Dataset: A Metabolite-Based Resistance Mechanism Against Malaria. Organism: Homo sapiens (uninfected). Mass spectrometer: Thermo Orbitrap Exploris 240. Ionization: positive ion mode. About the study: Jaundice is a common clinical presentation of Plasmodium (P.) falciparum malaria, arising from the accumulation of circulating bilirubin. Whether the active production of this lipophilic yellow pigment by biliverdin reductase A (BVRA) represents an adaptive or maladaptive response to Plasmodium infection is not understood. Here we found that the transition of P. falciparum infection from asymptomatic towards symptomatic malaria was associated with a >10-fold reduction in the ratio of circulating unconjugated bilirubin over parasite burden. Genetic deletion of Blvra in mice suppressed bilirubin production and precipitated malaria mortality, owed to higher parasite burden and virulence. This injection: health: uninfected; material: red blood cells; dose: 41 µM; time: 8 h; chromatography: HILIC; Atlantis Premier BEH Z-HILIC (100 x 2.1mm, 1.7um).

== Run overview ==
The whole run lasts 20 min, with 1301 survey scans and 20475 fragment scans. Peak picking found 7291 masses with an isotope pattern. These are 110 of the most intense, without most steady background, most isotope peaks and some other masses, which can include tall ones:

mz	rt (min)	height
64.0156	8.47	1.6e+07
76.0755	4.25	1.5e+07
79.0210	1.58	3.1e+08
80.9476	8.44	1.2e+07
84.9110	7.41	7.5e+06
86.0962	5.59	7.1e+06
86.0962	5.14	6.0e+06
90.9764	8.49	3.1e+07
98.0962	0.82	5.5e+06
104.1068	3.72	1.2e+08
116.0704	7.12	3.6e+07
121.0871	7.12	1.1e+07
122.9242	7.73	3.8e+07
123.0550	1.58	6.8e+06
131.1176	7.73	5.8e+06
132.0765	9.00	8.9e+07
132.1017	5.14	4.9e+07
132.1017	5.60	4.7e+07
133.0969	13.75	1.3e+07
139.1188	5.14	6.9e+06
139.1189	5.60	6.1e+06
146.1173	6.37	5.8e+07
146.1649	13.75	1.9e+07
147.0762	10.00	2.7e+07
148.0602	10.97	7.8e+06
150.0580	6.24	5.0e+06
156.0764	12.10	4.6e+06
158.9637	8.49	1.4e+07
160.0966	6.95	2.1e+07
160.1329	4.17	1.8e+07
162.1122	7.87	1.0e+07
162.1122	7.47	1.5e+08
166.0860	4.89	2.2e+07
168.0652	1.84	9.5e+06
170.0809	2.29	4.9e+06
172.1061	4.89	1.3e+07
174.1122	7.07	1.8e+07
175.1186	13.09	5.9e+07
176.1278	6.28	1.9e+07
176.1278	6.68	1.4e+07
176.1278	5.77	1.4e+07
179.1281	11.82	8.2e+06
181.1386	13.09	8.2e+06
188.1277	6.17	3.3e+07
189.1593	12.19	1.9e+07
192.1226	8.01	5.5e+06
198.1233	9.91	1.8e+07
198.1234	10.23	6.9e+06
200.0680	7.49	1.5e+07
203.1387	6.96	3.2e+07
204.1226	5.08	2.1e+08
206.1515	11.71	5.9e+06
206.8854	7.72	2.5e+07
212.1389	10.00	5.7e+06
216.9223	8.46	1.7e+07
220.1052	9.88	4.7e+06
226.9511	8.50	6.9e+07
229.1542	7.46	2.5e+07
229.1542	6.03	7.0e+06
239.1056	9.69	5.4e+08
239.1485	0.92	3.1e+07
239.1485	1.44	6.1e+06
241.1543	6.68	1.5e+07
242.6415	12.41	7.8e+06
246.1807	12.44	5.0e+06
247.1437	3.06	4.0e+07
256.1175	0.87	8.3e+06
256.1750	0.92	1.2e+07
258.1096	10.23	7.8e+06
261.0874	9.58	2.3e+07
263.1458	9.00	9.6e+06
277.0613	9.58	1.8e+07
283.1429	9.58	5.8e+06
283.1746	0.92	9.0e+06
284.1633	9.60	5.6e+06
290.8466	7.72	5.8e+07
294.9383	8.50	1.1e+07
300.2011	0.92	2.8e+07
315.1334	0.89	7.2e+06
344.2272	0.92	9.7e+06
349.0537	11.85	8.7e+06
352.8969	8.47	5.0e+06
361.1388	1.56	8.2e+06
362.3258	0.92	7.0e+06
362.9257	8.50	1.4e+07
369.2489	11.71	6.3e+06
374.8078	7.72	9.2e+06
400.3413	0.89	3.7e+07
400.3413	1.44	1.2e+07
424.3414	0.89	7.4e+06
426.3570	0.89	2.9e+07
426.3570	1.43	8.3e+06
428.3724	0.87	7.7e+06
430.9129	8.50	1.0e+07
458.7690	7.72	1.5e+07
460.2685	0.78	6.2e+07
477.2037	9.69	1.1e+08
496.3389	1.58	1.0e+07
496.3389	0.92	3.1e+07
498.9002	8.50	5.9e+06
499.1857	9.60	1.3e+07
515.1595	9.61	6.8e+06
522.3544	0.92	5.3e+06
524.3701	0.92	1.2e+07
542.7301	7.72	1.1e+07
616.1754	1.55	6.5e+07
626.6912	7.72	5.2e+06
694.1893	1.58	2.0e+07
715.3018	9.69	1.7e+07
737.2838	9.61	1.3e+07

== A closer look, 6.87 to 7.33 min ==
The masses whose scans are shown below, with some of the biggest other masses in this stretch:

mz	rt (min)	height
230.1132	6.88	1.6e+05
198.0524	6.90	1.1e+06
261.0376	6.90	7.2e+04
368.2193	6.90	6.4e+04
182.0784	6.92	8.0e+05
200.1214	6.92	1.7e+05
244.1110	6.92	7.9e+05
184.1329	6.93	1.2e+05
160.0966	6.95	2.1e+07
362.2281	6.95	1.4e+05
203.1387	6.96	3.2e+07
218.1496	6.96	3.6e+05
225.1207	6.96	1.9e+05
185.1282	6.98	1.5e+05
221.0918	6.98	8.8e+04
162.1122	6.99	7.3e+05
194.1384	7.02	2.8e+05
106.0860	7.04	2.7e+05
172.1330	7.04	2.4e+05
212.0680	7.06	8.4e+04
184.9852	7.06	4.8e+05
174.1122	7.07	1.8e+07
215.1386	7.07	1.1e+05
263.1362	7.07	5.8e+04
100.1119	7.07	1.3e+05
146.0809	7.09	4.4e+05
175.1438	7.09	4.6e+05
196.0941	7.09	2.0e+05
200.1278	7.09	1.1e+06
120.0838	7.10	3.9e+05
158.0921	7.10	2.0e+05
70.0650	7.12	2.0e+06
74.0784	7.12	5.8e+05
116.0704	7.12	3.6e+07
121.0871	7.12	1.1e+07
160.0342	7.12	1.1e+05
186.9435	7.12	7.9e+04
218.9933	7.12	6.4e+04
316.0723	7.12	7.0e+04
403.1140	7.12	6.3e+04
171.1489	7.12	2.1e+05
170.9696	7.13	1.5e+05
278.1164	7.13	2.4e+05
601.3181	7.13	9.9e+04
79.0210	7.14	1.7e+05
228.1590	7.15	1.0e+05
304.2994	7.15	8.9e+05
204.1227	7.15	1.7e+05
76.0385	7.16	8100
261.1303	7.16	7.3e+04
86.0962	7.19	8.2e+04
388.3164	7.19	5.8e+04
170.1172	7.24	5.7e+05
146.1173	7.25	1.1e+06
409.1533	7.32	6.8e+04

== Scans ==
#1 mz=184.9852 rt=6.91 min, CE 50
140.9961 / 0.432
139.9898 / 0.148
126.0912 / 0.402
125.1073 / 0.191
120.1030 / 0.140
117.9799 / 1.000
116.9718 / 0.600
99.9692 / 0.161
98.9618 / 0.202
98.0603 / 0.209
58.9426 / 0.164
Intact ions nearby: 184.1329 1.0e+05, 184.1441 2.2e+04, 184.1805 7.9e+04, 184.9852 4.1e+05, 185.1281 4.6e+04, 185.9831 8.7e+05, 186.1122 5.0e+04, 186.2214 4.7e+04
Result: Likely inorganic or metal-containing ion.

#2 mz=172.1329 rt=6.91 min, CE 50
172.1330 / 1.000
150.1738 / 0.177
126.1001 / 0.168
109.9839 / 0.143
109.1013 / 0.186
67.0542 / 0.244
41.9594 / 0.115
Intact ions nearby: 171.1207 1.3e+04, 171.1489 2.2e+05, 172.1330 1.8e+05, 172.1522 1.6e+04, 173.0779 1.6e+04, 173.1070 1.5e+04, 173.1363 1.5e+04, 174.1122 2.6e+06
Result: Ion formula C9H18NO2+; adduct and structure open. A better scan would help confirm this.

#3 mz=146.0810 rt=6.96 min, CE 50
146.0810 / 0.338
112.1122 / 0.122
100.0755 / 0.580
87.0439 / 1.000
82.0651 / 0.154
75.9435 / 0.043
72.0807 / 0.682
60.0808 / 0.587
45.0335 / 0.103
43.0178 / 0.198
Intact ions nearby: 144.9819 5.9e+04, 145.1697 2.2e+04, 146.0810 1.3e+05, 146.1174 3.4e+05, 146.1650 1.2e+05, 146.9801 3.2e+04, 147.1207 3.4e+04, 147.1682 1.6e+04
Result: Likely formula C6H11NO3 ([M+H]+, ion C6H12NO3+).
Assigned peaks:
  43.0178 C2H3O+
  45.0335 C2H5O+
  60.0808 C3H10N+
  72.0807 C4H10N+
  82.0651 C5H8N+
  87.0439 C4H7O2+
  100.0755 C5H10NO+
  146.0810 C6H12NO3+ precursor
Ranked candidates for C6H11NO3 [M+H]+:
  CN1CC(O)CC1C(=O)O: 7%
  O=C(O)C1CCC(O)CN1: 4%
  not listed: 89%

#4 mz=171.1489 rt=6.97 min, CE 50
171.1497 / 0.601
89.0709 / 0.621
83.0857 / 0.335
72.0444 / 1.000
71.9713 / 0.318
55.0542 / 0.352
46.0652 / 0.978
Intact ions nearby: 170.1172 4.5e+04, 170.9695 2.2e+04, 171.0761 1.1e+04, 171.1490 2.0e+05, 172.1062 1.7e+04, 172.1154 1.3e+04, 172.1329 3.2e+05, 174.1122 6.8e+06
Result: 3-Cyclohexyl-1,1-dimethylurea, CN(C)C(=O)NC1CCCCC1; C9H18N2O, [M+H]+. No standard was run.
Assigned peaks:
  46.0652 C2H8N+
  55.0542 C4H7+
  72.0444 C3H6NO+
  83.0857 C6H11+
  89.0709 C3H9N2O+
  171.1497 C9H19N2O+ precursor
Ranked candidates for C9H18N2O [M+H]+:
  3-Cyclohexyl-1,1-dimethylurea, CN(C)C(=O)NC1CCCCC1: 92%
  not listed: 8%

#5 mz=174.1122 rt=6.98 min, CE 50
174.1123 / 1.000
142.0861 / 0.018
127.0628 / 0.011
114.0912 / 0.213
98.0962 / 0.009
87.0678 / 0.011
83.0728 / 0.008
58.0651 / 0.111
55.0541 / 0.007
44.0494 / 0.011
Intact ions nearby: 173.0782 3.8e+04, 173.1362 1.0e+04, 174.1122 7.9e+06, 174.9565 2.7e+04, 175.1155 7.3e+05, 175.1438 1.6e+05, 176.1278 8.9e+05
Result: Ion formula C8H16NO3+; adduct and structure open.
Assigned peaks:
  44.0494 C2H6N+
  58.0651 C3H8N+
  98.0962 C6H12N+
  114.0912 C6H12NO+
  142.0861 C7H12NO2+
  174.1123 C8H16NO3+ precursor

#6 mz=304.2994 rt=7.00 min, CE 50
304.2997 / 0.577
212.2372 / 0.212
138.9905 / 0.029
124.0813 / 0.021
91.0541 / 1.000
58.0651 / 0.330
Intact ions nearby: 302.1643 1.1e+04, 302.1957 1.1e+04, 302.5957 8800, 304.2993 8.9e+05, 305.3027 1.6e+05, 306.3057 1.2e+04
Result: Ion formula C21H38N+; adduct and structure open. Class: Benzene and substituted derivatives.
Assigned peaks:
  58.0651 C3H8N+
  91.0541 C7H7+
  212.2372 C14H30N+
  304.2997 C21H38N+ precursor

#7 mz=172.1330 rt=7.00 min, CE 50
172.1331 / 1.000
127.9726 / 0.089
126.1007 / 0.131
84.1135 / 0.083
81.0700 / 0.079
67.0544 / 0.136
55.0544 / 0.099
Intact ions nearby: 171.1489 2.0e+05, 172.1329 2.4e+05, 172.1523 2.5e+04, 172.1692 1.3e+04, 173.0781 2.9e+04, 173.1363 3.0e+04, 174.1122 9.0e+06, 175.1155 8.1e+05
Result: Ion formula C9H18NO2+; adduct and structure open.
Assigned peaks:
  55.0544 C4H7+
  67.0544 C5H7+
  81.0700 C6H9+
  172.1331 C9H18NO2+ precursor

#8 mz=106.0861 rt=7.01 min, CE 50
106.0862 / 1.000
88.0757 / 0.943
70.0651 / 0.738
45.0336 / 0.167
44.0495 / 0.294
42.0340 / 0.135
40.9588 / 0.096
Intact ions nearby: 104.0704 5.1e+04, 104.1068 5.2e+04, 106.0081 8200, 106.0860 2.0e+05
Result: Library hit: Diethanolamine; C4H11NO2; [M+H]+; N(CCO)CCO. Belongs to Organonitrogen compounds.
Assigned peaks:
  42.0340 C2H4N+
  44.0495 C2H6N+
  45.0336 C2H5O+
  70.0651 C4H8N+
  88.0757 C4H10NO+
  106.0862 C4H12NO2+ precursor

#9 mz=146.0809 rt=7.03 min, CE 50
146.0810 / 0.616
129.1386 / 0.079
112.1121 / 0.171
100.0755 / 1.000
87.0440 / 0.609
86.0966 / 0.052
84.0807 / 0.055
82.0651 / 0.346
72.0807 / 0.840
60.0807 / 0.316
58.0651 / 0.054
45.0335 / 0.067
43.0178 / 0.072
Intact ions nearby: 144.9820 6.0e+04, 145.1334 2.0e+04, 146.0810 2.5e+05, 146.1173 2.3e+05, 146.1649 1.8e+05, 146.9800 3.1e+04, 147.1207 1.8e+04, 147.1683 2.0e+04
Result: Likely formula C6H11NO3 ([M+H]+, ion C6H12NO3+). Class: Carboxylic acids and derivatives.
Assigned peaks:
  43.0178 C2H3O+
  45.0335 C2H5O+
  58.0651 C3H8N+
  60.0807 C3H10N+
  72.0807 C4H10N+
  82.0651 C5H8N+
  84.0807 C5H10N+
  87.0440 C4H7O2+
  100.0755 C5H10NO+
  146.0810 C6H12NO3+ precursor
Ranked candidates for C6H11NO3 [M+H]+:
  CN1CC(O)CC1C(=O)O: 17%
  O=C(O)C1CCC(O)CN1: 11%
  not listed: 72%

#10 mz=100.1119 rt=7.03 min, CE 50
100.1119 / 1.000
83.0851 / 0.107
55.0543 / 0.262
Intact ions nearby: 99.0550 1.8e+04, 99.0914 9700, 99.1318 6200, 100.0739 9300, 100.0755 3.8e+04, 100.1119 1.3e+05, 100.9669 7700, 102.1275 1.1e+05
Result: Ion formula C6H14N+; adduct and structure open.
Assigned peaks:
  55.0543 C4H7+
  83.0851 C6H11+
  100.1119 C6H14N+ precursor

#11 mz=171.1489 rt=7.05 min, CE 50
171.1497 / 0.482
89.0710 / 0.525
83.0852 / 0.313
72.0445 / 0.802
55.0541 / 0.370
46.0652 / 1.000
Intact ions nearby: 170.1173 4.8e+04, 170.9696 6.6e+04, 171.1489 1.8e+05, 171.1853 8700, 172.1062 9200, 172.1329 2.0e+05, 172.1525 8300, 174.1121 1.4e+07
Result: 3-Cyclohexyl-1,1-dimethylurea, CN(C)C(=O)NC1CCCCC1; C9H18N2O, [M+H]+. No standard was run. Class: Organic carbonic acids and derivatives.
Assigned peaks:
  46.0652 C2H8N+
  55.0541 C4H7+
  72.0445 C3H6NO+
  83.0852 C6H11+
  89.0710 C3H9N2O+
  171.1497 C9H19N2O+ precursor
Ranked candidates for C9H18N2O [M+H]+:
  3-Cyclohexyl-1,1-dimethylurea, CN(C)C(=O)NC1CCCCC1: 92%
  not listed: 8%

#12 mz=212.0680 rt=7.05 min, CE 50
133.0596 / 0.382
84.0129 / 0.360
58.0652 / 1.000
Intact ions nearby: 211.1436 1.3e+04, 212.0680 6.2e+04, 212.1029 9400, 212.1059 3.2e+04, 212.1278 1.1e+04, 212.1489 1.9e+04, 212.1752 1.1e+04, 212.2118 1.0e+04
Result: Elutes with scan 5, and the two masses fit one molecule, C8H15NO3, as [M+H]+ there and [M+K]+ here. That would make the ion C8H15KNO3+.
Assigned peaks:
  58.0652 C3H8N+

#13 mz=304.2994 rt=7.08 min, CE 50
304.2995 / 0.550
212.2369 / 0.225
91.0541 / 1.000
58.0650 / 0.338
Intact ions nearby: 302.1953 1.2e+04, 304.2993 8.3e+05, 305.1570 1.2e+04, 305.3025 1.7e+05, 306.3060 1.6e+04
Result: Benzododecinium, CCCCCCCCCCCC[N+](C)(C)Cc1ccccc1 or a close isomer (C21H38N, [M]+).
Assigned peaks:
  58.0650 C3H8N+
  91.0541 C7H7+
  212.2369 C14H30N+
  304.2995 C21H38N+ precursor

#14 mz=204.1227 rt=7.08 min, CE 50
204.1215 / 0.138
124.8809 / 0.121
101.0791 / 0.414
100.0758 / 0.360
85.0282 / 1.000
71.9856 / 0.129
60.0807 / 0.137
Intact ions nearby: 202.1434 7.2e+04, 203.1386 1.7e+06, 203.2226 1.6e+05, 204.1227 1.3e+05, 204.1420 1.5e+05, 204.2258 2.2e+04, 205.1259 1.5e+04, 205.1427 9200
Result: Ion formula C9H18NO4+; adduct and structure open.
Assigned peaks:
  60.0807 C3H10N+
  85.0282 C4H5O2+
  100.0758 C5H10NO+
  204.1215 C9H18NO4+ precursor

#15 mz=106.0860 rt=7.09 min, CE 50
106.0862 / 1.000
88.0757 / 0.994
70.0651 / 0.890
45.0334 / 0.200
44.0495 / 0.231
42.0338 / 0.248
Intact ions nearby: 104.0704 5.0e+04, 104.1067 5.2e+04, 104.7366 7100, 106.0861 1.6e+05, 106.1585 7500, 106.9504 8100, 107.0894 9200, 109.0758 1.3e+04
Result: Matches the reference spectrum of Diethanolamine. Formula C4H11NO2, ion [M+H]+, structure OCCNCCO.
Assigned peaks:
  42.0338 C2H4N+
  44.0495 C2H6N+
  45.0334 C2H5O+
  70.0651 C4H8N+
  88.0757 C4H10NO+
  106.0862 C4H12NO2+ precursor

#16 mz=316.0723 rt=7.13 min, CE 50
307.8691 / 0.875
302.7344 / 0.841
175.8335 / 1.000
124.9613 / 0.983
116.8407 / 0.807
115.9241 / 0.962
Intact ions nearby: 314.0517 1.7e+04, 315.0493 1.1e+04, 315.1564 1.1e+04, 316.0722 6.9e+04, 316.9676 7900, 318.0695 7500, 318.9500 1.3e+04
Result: Ion formula probably C10H19KN3O4S+. This ion alone may not settle the call. Much of the strong signal is not assigned to this ion.

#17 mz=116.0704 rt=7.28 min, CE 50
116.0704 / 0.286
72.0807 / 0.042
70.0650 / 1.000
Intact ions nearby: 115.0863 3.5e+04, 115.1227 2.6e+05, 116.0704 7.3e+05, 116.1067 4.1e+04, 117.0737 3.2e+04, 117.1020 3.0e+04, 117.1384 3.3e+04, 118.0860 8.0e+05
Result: Proline, O=C(O)C1CCCN1; C5H9NO2, [M+H]+. No standard was run.
Assigned peaks:
  70.0650 C4H8N+ pyrrolinium (proline/pyrrolidine immonium)
  72.0807 C4H10N+
  116.0704 C5H10NO2+ precursor
Ranked candidates for C5H9NO2 [M+H]+:
  Proline, O=C(O)C1CCCN1: 96%
  not listed: 4%

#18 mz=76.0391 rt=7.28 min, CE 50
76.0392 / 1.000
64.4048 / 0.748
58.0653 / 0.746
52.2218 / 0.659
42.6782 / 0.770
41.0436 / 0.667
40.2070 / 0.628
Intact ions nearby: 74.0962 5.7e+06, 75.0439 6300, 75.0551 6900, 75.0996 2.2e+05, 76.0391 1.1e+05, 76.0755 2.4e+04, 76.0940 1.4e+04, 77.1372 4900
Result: Ion formula probably C2H6NO2+. A better scan would help confirm this. Much of the strong signal is not assigned to this ion.

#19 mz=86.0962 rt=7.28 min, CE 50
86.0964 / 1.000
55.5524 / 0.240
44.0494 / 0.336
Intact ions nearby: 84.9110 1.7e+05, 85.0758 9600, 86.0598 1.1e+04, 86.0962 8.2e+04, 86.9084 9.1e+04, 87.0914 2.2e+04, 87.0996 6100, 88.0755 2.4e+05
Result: Likely formula C5H11N ([M+H]+, ion C5H12N+). A better scan would help confirm this.
Assigned peaks:
  44.0494 C2H6N+
  86.0964 C5H12N+ precursor
Ranked candidates for C5H11N [M+H]+:
  Piperidine, C1CCNCC1: 31%
  not listed: 69%

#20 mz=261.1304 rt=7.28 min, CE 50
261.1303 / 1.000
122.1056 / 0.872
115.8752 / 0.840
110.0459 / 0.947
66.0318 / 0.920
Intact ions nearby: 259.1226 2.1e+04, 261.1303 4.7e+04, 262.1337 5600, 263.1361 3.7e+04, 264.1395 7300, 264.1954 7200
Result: Ion formula C10H22NaO6+; adduct and structure open. This ion alone may not settle the call.

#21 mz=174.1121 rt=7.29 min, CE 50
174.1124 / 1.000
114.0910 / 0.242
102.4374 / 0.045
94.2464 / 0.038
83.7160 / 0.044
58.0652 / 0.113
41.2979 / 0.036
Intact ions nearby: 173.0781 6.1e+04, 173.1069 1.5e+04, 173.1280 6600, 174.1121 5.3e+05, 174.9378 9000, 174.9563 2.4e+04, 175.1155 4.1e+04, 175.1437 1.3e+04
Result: Ion formula C8H16NO3+; adduct and structure open.
Assigned peaks:
  58.0652 C3H8N+
  114.0910 C6H12NO+
  174.1124 C8H16NO3+ precursor
Ranked candidates for C8H16NO3 [M]+:
  (4,4-dimethylmorpholin-4-ium-2-yl) acetate, CC(=O)OC1C[N+](C)(C)CCO1: 15%
  COC(=O)C1CC(O)C[N+]1(C)C (in silico): 3%
  not listed: 82%

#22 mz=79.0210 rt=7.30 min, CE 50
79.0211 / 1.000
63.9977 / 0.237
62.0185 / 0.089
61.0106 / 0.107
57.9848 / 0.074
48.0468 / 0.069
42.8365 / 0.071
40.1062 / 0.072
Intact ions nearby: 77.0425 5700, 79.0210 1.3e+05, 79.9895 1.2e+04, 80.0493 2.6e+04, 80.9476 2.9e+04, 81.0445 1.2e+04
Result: Tentatively Dimethyl sulfoxide, C[S+](C)[O-] or a related isomer (C2H6OS, [M+H]+).
Assigned peaks:
  61.0106 C2H5S+
  79.0211 C2H7OS+ precursor
Ranked candidates:
  Dimethyl sulfoxide, C[S+](C)[O-] as [M+H]+: 37%
  2-Mercaptoethanol, OCCS as [M+H]+: 14%
  hydroxy(dimethyl)sulfanium, C[S+](C)O as [M]+: 4%
  not listed: 45%

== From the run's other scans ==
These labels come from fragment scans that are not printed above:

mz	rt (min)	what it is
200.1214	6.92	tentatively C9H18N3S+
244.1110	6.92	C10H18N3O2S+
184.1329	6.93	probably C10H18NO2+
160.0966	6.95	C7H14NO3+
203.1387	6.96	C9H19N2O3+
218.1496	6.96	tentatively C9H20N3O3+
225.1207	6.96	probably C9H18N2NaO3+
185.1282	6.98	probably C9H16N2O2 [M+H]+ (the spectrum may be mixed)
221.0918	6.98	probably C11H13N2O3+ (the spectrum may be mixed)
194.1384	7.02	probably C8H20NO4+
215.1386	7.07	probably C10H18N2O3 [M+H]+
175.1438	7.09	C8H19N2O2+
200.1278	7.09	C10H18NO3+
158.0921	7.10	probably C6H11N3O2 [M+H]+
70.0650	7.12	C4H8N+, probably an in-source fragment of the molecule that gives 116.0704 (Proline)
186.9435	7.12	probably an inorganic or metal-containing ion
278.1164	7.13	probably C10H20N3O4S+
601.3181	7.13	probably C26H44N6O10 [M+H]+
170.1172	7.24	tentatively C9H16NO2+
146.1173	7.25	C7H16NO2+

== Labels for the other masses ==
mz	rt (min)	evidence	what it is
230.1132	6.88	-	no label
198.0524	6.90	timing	probably [M+K]+ of the molecule that gives 160.0966 (C7H13NO3)
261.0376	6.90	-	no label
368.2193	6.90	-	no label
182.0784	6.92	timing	probably [M+Na]+ of the molecule that gives 160.0966 (C7H13NO3)
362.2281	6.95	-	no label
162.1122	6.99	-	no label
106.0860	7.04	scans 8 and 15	putatively Diethanolamine, C4H11NO2 [M+H]+, usually a lab contaminant
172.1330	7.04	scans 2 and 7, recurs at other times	probably C9H18NO2+ (perhaps background, or a peak's tail)
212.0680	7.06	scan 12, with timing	probably [M+K]+ of the molecule that gives 174.1122 (C8H15NO3)
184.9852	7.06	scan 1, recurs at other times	probably an inorganic or metal-containing ion (perhaps background, or a peak's tail)
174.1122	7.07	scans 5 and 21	C8H16NO3+, which with 196.0941 and 212.0680 fits [M+H]+ of C8H15NO3
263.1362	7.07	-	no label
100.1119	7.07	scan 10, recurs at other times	C6H14N+ (perhaps background, or a peak's tail)
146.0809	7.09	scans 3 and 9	probably C6H11NO3 [M+H]+
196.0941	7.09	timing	probably [M+Na]+ of the molecule that gives 174.1122 (C8H15NO3)
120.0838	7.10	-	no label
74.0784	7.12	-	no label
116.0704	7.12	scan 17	Proline, C5H9NO2 [M+H]+
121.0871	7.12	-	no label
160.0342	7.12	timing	probably [M+2Na-H]+ of the molecule that gives 116.0704 (Proline)
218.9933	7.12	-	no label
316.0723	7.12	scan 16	tentatively C10H19KN3O4S+ (the spectrum may be mixed)
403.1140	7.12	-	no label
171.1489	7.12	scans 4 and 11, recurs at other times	3-Cyclohexyl-1,1-dimethylurea, C9H18N2O [M+H]+ (perhaps background, or a peak's tail)
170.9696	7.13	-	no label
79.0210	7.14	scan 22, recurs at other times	tentatively Dimethyl sulfoxide or an isomer, C2H6OS [M+H]+, usually a lab contaminant (perhaps background, or a peak's tail)
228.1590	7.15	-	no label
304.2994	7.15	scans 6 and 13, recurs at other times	Benzododecinium or an isomer, C21H38N [M]+, usually a lab contaminant (perhaps background, or a peak's tail)
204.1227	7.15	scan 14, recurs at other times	C9H18NO4+ (perhaps background, or a peak's tail)
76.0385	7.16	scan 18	tentatively C2H6NO2+ (the spectrum may be mixed)
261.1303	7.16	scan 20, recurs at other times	probably C10H22NaO6+ (perhaps background, or a peak's tail)
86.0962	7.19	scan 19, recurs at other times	probably C5H11N [M+H]+ (perhaps background, or a peak's tail)
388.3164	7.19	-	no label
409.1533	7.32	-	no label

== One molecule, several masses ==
- At 6.95 min, 3 masses probably come from one molecule, C7H13NO3: 160.0966 [M+H]+, 182.0784 [M+Na]+ and 198.0524 [M+K]+.
- At 7.07 min, 3 masses probably come from one molecule, C8H15NO3: 174.1122 [M+H]+, 196.0941 [M+Na]+ and 212.0680 [M+K]+.
- At 7.12 min, 3 masses probably come from one molecule, Proline (C5H9NO2): 116.0704 [M+H]+, 160.0342 [M+2Na-H]+ and 70.0650 fragment.